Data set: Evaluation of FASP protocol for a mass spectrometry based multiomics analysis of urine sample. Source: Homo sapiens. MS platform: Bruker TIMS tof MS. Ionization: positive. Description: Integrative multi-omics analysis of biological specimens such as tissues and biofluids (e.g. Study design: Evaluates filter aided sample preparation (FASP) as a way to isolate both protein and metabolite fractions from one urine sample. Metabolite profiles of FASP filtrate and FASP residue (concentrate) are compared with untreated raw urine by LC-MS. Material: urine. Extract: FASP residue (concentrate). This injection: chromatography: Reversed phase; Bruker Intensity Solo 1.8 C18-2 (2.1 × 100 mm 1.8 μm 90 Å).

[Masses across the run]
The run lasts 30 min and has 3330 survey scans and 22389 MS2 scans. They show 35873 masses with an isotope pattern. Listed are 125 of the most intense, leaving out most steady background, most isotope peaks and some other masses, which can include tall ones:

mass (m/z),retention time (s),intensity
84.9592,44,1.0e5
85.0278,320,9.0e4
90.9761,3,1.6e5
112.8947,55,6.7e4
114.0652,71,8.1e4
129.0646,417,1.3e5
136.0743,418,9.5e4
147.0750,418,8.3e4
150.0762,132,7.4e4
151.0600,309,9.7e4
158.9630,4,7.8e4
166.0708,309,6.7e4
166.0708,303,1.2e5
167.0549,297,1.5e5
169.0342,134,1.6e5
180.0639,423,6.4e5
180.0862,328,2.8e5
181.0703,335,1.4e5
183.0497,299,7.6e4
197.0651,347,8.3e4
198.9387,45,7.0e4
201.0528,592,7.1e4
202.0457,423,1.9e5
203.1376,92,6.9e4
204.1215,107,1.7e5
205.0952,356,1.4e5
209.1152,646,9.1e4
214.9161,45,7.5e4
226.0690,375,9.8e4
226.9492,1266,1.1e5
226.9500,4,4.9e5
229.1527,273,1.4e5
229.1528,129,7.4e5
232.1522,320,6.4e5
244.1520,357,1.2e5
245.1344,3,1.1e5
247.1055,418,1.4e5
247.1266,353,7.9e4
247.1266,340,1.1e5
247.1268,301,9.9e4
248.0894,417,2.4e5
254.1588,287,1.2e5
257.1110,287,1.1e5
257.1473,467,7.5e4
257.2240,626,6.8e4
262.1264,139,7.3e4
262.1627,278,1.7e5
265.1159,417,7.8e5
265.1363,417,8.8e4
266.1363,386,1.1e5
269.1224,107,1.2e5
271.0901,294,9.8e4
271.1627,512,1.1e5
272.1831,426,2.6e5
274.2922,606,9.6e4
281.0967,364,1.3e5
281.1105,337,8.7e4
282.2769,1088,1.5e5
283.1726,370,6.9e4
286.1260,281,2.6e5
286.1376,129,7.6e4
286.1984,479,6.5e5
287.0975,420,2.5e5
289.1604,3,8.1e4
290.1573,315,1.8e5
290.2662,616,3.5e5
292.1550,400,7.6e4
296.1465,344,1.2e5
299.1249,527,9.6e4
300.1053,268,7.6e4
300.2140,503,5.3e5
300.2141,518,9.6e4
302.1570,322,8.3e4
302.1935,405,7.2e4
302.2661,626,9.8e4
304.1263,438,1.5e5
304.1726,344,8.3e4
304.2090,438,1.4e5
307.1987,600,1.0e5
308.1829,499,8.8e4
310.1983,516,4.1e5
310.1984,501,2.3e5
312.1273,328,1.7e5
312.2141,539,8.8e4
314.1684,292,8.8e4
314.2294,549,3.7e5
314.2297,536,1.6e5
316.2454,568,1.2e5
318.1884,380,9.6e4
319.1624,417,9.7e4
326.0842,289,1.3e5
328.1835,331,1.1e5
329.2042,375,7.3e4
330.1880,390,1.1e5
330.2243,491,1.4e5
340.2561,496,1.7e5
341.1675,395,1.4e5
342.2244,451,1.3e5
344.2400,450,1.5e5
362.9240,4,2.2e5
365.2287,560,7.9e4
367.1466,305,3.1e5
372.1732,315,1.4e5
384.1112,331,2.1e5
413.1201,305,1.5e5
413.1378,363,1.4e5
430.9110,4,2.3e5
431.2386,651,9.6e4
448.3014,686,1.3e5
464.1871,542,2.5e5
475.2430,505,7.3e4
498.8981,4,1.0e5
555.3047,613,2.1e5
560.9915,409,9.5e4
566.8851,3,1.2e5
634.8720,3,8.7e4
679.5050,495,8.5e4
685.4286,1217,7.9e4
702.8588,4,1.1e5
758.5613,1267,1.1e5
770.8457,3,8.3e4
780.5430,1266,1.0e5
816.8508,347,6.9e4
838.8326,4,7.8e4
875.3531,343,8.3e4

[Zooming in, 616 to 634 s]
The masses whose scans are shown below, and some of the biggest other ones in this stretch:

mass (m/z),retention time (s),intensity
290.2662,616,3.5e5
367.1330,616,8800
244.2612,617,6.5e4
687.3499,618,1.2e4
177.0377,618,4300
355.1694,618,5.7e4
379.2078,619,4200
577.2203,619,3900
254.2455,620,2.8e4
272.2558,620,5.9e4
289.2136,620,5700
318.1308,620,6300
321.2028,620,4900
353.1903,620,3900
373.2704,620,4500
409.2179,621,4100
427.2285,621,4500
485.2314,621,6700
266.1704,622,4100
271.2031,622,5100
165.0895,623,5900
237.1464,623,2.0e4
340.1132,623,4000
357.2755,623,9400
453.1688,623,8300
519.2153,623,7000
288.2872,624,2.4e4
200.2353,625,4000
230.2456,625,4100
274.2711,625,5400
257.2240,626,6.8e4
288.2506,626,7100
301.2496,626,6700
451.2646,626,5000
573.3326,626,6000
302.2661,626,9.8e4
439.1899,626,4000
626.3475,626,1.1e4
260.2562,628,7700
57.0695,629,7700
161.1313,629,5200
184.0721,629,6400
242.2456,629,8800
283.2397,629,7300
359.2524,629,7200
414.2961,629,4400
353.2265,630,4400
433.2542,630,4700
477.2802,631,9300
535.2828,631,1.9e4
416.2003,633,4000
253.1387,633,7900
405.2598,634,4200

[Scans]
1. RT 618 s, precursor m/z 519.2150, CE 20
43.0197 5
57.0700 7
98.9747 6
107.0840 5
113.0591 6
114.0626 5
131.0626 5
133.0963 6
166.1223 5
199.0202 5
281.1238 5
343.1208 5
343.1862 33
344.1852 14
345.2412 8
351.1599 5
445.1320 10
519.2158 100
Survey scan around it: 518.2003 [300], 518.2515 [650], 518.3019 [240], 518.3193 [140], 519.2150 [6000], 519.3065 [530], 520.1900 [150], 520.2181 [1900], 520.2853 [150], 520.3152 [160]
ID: Tentative composition C25H36NaO10+. A better scan would help confirm this.

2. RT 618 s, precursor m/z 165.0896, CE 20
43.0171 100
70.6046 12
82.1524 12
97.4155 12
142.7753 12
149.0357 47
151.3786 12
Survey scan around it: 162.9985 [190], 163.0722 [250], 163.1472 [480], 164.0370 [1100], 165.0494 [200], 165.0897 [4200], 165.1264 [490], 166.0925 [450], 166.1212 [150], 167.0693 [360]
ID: Tentative composition C10H13O2+. A better scan would help confirm this. Some main peaks are unassigned, so the spectrum may be mixed.

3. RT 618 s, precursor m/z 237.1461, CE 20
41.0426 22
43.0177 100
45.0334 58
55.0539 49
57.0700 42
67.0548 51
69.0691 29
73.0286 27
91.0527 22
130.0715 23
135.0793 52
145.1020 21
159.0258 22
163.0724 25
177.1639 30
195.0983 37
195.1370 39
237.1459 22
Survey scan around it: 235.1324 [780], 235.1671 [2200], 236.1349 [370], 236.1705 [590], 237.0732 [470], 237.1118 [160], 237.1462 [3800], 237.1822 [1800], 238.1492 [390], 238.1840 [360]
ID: Composition C14H21O3+; not identified further.
Peaks: m/z 237.1459 precursor; m/z 195.1370 C12H19O2+ (loss of C2H2O); m/z 135.0793 C9H11O+; m/z 91.0527 C7H7+; m/z 73.0286 C3H5O2+; m/z 69.0691 C5H9+; m/z 57.0700 C4H9+; m/z 55.0539 C4H7+; m/z 45.0334 C2H5O+; m/z 43.0177 C2H3O+

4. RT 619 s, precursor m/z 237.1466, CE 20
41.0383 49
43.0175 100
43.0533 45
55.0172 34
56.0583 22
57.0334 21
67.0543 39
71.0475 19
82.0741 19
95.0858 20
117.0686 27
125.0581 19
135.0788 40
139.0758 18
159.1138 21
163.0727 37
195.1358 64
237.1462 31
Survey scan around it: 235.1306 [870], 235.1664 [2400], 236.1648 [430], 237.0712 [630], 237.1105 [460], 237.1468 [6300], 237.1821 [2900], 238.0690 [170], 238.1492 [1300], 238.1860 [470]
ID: Composition C14H21O3+; not identified further.
Peaks: m/z 237.1462 precursor; m/z 195.1358 C12H19O2+ (loss of C2H2O); m/z 135.0788 C9H11O+; m/z 125.0581 C7H9O2+; m/z 117.0686 C9H9+; m/z 95.0858 C7H11+; m/z 67.0543 C5H7+; m/z 57.0334 C3H5O+; m/z 55.0172 C3H3O+; m/z 43.0533 C3H7+; m/z 43.0175 C2H3O+; m/z 41.0383 C3H5+

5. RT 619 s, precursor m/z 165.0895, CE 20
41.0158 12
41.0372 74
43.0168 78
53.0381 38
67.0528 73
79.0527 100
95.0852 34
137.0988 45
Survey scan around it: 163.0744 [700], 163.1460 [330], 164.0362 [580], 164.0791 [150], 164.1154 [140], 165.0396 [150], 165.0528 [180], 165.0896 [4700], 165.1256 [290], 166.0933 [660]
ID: Tentative composition C10H13O2+.
Peaks: m/z 95.0852 C7H11+ (loss of C3H2O2); m/z 79.0527 C6H7+ (loss of C4H6O2); m/z 67.0528 C5H7+ (loss of C5H6O2); m/z 53.0381 C4H5+; m/z 43.0168 C2H3O+

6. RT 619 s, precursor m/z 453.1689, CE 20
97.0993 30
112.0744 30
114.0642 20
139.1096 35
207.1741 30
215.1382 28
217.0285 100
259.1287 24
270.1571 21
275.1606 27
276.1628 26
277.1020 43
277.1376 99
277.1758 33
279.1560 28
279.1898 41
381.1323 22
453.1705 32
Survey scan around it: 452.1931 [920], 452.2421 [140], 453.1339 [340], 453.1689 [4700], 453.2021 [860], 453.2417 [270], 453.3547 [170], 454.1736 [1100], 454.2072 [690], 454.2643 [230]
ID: Tentative composition C20H30NaO10+.

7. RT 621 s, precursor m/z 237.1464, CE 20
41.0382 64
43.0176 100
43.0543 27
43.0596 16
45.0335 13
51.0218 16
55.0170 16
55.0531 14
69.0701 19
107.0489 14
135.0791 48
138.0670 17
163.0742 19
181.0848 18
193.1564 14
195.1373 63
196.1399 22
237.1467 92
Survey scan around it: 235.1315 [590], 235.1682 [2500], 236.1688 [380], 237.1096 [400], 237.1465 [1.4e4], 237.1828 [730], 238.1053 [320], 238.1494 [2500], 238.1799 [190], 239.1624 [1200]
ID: C14H21O3+; most likely C14H20O3 as [M+H]+. No structure assigned.
Peaks: m/z 237.1467 precursor; m/z 195.1373 C12H19O2+ (loss of C2H2O); m/z 193.1564 C13H21O+ (loss of CO2); m/z 181.0848 C10H13O3+ (loss of C4H8); m/z 163.0742 C10H11O2+ (loss of C4H10O); m/z 138.0670 C8H10O2+•; m/z 135.0791 C9H11O+; m/z 107.0489 C7H7O+; m/z 69.0701 C5H9+; m/z 55.0531 C4H7+; m/z 55.0170 C3H3O+; m/z 51.0218 C4H3+; m/z 45.0335 C2H5O+; m/z 43.0543 C3H7+; m/z 43.0176 C2H3O+; m/z 41.0382 C3H5+

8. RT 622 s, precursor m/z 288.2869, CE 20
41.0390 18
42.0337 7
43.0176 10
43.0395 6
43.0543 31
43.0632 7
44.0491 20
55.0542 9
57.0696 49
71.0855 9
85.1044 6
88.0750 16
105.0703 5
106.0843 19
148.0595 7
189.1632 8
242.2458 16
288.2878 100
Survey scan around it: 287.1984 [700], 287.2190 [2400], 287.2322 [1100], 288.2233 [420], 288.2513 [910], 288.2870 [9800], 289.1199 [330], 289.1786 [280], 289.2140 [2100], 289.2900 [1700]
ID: Composition C17H38NO2+; not identified further.
Peaks: m/z 288.2878 precursor; m/z 242.2458 C15H32NO+ (loss of C2H6O); m/z 88.0750 C4H10NO+; m/z 71.0855 C5H11+; m/z 57.0696 C4H9+; m/z 55.0542 C4H7+; m/z 44.0491 C2H6N+; m/z 43.0543 C3H7+; m/z 43.0176 C2H3O+; m/z 42.0337 C2H4N+; m/z 41.0390 C3H5+
Structure candidates for C17H34O2 [M+NH4]+, most likely first: Methyl hexadecanoate, CCCCCCCCCCCCCCCC(=O)OC 24%; FA 17:0, CCCCCCCCCCCCCCCCC(=O)O 19%; something else 57%

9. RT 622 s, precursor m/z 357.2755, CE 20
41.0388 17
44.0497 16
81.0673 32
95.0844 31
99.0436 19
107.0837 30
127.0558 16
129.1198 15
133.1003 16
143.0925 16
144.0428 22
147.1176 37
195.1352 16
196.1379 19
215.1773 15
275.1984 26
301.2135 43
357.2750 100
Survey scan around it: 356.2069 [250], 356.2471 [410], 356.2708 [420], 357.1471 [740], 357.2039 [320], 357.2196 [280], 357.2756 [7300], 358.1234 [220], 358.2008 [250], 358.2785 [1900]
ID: Tentative composition C24H37O2+.

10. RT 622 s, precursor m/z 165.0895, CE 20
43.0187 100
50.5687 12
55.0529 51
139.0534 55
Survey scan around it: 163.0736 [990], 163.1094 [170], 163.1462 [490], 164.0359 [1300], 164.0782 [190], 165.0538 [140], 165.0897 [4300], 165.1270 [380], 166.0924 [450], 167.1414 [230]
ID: Tentative composition C10H13O2+.

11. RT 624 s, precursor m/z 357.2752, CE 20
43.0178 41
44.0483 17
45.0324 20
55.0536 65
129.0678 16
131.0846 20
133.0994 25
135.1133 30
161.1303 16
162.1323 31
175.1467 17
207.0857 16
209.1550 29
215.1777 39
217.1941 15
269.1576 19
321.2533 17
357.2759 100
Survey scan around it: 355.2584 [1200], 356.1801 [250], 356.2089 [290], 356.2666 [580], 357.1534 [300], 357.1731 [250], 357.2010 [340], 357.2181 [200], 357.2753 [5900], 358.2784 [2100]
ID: Tentative composition C24H37O2+.

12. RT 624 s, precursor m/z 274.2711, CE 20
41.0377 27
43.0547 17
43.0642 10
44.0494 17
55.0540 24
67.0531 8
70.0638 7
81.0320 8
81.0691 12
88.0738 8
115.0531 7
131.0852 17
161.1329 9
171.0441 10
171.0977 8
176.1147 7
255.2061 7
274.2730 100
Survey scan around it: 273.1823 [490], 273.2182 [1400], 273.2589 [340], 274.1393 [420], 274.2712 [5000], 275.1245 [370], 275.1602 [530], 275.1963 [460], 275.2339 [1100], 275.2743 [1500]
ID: Composition C16H36NO2+; not identified further. A better scan would help confirm this.

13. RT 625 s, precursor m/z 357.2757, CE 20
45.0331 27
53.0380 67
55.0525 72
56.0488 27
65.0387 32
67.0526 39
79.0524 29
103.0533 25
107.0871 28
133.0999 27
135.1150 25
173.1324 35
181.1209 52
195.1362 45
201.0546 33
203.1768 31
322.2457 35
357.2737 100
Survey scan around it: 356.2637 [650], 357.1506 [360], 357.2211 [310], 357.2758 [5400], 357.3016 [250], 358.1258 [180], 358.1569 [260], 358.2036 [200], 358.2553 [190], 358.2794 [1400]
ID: By mass alone: 133.0999 C10H13+, 103.0533 C8H7+, 56.0488 C3H6N+, 53.0380 C4H5+, 45.0331 C2H5O+.

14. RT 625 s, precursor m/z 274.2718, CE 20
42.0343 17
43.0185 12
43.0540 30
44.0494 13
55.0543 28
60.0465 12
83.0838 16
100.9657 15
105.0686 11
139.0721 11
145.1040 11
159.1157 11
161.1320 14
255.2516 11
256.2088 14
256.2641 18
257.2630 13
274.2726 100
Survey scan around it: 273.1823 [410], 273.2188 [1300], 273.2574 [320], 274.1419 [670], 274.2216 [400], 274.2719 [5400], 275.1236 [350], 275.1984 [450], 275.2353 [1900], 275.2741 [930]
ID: Tentative composition C16H36NO2+.

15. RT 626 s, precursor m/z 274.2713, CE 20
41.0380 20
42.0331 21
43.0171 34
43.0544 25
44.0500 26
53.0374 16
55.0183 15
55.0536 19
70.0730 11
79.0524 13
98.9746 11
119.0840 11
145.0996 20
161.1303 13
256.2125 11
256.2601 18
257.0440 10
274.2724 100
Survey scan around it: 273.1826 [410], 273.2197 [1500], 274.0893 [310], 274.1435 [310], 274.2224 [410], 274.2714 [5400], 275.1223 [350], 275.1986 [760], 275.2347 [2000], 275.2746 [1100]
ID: Tentative composition C16H36NO2+.

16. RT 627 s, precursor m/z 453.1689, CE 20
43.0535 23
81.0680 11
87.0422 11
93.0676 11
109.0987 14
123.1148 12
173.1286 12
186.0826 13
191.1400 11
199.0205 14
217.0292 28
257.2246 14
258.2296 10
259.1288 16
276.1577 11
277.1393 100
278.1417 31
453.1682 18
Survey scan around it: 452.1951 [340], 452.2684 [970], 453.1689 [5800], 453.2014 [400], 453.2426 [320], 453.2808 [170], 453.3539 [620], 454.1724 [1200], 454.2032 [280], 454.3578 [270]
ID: Tentative composition C20H30NaO10+.
Peaks: m/z 453.1682 precursor; m/z 277.1393 C14H22NaO4+; m/z 259.1288 C14H20NaO3+; m/z 199.0205 C6H8NaO6+; m/z 191.1400 C11H20NaO+; m/z 43.0535 C3H7+

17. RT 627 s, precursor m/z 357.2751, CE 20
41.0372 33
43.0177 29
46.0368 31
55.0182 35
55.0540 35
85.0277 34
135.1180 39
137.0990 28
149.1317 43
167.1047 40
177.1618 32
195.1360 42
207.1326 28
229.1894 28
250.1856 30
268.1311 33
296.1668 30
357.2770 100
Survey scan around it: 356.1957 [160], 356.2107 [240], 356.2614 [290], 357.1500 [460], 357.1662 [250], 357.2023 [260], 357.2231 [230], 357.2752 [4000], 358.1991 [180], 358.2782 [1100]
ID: Tentative composition C24H37O2+.

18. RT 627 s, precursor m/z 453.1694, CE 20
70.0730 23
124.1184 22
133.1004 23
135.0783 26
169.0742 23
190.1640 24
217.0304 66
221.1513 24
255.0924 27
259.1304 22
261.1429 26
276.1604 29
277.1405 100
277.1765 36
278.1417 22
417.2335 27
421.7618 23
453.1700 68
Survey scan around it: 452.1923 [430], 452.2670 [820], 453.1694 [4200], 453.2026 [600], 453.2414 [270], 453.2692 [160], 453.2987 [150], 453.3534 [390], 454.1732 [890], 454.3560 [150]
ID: Tentative composition C20H30NaO10+. A better scan would help confirm this.

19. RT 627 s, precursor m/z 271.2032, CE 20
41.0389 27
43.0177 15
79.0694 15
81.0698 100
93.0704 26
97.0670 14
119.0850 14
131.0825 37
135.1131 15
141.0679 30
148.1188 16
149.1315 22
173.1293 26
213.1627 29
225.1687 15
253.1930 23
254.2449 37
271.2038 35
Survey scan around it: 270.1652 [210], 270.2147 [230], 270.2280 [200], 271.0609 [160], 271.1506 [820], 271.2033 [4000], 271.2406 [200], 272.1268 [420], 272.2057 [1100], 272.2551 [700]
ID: Composition C19H27O+; not identified further.
Peaks: m/z 271.2038 precursor; m/z 253.1930 C19H25+ (loss of H2O); m/z 213.1627 C16H21+ (loss of C3H6O); m/z 149.1315 C11H17+; m/z 141.0679 C11H9+; m/z 119.0850 C9H11+; m/z 81.0698 C6H9+; m/z 43.0177 C2H3O+; m/z 41.0389 C3H5+
Structure candidates for C19H26O [M+H]+, most likely first: CC1=CC2=CCC3C(CCC4(C)C(=O)CCC34)C2CC1 13%; Androsta-3,5-dien-17-one, CC12CCC3C(CC=C4C=CCCC43C)C1CCC2=O 9%; CC12CCC3C(CCC4=CC=CCC43C)C1CCC2=O 5%; something else 73%

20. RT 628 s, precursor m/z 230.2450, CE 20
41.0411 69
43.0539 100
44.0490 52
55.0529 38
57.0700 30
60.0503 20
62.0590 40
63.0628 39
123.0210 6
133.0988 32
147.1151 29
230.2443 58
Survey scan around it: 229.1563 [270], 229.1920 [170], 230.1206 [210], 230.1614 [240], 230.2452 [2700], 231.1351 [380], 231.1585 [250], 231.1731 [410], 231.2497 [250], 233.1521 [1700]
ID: Unassigned.

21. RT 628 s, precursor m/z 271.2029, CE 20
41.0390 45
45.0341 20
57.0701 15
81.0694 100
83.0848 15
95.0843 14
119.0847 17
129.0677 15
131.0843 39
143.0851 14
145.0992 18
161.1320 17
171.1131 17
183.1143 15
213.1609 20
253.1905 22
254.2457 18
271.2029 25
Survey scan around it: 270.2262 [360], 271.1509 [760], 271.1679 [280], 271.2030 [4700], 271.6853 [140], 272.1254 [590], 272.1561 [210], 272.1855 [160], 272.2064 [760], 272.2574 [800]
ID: Composition C19H27O+; not identified further.
Peaks: m/z 271.2029 precursor; m/z 161.1320 C12H17+; m/z 145.0992 C11H13+; m/z 143.0851 C11H11+; m/z 131.0843 C10H11+; m/z 119.0847 C9H11+; m/z 95.0843 C7H11+; m/z 83.0848 C6H11+; m/z 81.0694 C6H9+; m/z 57.0701 C4H9+; m/z 45.0341 C2H5O+; m/z 41.0390 C3H5+

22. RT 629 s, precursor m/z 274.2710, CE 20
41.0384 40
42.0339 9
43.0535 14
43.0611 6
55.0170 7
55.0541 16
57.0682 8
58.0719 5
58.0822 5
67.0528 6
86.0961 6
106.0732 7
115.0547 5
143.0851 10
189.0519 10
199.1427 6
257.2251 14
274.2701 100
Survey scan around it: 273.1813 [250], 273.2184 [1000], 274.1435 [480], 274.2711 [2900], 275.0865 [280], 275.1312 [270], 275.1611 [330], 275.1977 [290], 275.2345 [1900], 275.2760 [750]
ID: By mass alone: 55.0541 C4H7+, 55.0170 C3H3O+, 43.0535 C3H7+, 42.0339 C2H4N+, 41.0384 C3H5+.

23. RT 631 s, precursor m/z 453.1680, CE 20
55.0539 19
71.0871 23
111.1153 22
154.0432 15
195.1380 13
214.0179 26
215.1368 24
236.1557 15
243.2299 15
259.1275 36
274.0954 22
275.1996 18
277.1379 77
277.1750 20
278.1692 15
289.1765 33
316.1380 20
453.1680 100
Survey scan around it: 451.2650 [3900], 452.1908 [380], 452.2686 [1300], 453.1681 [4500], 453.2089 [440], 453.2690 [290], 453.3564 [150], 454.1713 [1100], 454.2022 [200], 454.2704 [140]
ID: Tentative composition C20H30NaO10+. A better scan would help confirm this.

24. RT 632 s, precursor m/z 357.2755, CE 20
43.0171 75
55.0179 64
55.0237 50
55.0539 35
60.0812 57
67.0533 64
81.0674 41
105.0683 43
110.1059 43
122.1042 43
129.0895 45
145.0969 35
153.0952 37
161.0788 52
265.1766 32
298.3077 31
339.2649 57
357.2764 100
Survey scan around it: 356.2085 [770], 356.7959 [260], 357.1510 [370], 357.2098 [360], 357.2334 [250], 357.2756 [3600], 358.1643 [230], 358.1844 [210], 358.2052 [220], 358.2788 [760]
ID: Losses from the precursor: H2O to 339.2649. By mass alone: 67.0533 C5H7+, 55.0539 C4H7+, 55.0179 C3H3O+, 43.0171 C2H3O+.

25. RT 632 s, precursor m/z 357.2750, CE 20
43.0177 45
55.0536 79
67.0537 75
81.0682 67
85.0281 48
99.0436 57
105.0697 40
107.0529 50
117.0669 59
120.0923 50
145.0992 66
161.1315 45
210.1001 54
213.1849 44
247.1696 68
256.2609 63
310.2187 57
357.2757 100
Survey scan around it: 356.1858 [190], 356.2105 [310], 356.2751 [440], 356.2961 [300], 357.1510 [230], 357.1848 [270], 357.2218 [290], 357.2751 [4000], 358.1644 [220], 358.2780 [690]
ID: Tentative composition C24H37O2+. A better scan would help confirm this.

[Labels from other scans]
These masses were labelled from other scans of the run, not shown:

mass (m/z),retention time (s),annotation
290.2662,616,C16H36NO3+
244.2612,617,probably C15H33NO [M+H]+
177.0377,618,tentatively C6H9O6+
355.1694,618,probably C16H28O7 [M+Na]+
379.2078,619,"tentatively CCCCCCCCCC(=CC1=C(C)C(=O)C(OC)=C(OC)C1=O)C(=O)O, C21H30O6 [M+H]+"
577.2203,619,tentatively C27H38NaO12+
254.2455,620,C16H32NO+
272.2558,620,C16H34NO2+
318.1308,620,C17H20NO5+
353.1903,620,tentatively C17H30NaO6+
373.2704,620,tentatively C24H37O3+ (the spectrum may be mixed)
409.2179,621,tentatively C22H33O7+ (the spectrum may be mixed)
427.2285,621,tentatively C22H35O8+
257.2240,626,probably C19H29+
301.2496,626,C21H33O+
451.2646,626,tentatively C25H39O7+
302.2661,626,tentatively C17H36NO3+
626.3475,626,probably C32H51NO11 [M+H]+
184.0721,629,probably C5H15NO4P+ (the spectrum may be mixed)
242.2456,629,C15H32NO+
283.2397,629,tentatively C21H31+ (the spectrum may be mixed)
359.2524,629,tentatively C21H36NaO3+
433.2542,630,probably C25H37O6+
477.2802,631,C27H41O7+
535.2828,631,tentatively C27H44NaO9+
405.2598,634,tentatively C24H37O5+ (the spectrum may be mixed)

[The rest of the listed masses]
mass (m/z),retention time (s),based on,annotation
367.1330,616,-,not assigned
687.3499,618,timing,probably [2M+Na]+ of the molecule that gives 355.1694 (C16H28O7)
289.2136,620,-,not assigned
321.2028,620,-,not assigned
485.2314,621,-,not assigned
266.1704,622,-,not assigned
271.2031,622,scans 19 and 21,C19H27O+
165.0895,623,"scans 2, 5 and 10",tentatively C10H13O2+ (the spectrum may be mixed)
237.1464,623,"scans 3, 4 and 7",probably C14H20O3 [M+H]+
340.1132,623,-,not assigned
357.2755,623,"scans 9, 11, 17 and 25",tentatively C24H37O2+
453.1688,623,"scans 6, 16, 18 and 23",tentatively C20H30NaO10+
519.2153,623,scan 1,tentatively C25H36NaO10+
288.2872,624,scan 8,C17H38NO2+
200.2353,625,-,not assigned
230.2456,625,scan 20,not assigned
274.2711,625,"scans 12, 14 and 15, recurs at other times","probably C16H36NO2+ (perhaps background, or a peak's tail)"
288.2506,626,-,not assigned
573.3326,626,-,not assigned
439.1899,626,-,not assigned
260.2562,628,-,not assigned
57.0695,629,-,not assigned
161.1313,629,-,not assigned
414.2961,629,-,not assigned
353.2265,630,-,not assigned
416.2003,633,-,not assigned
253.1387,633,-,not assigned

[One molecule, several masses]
- At 618 s, 2 masses probably come from one molecule, C16H28O7: 355.1694 [M+Na]+ and 687.3499 [2M+Na]+.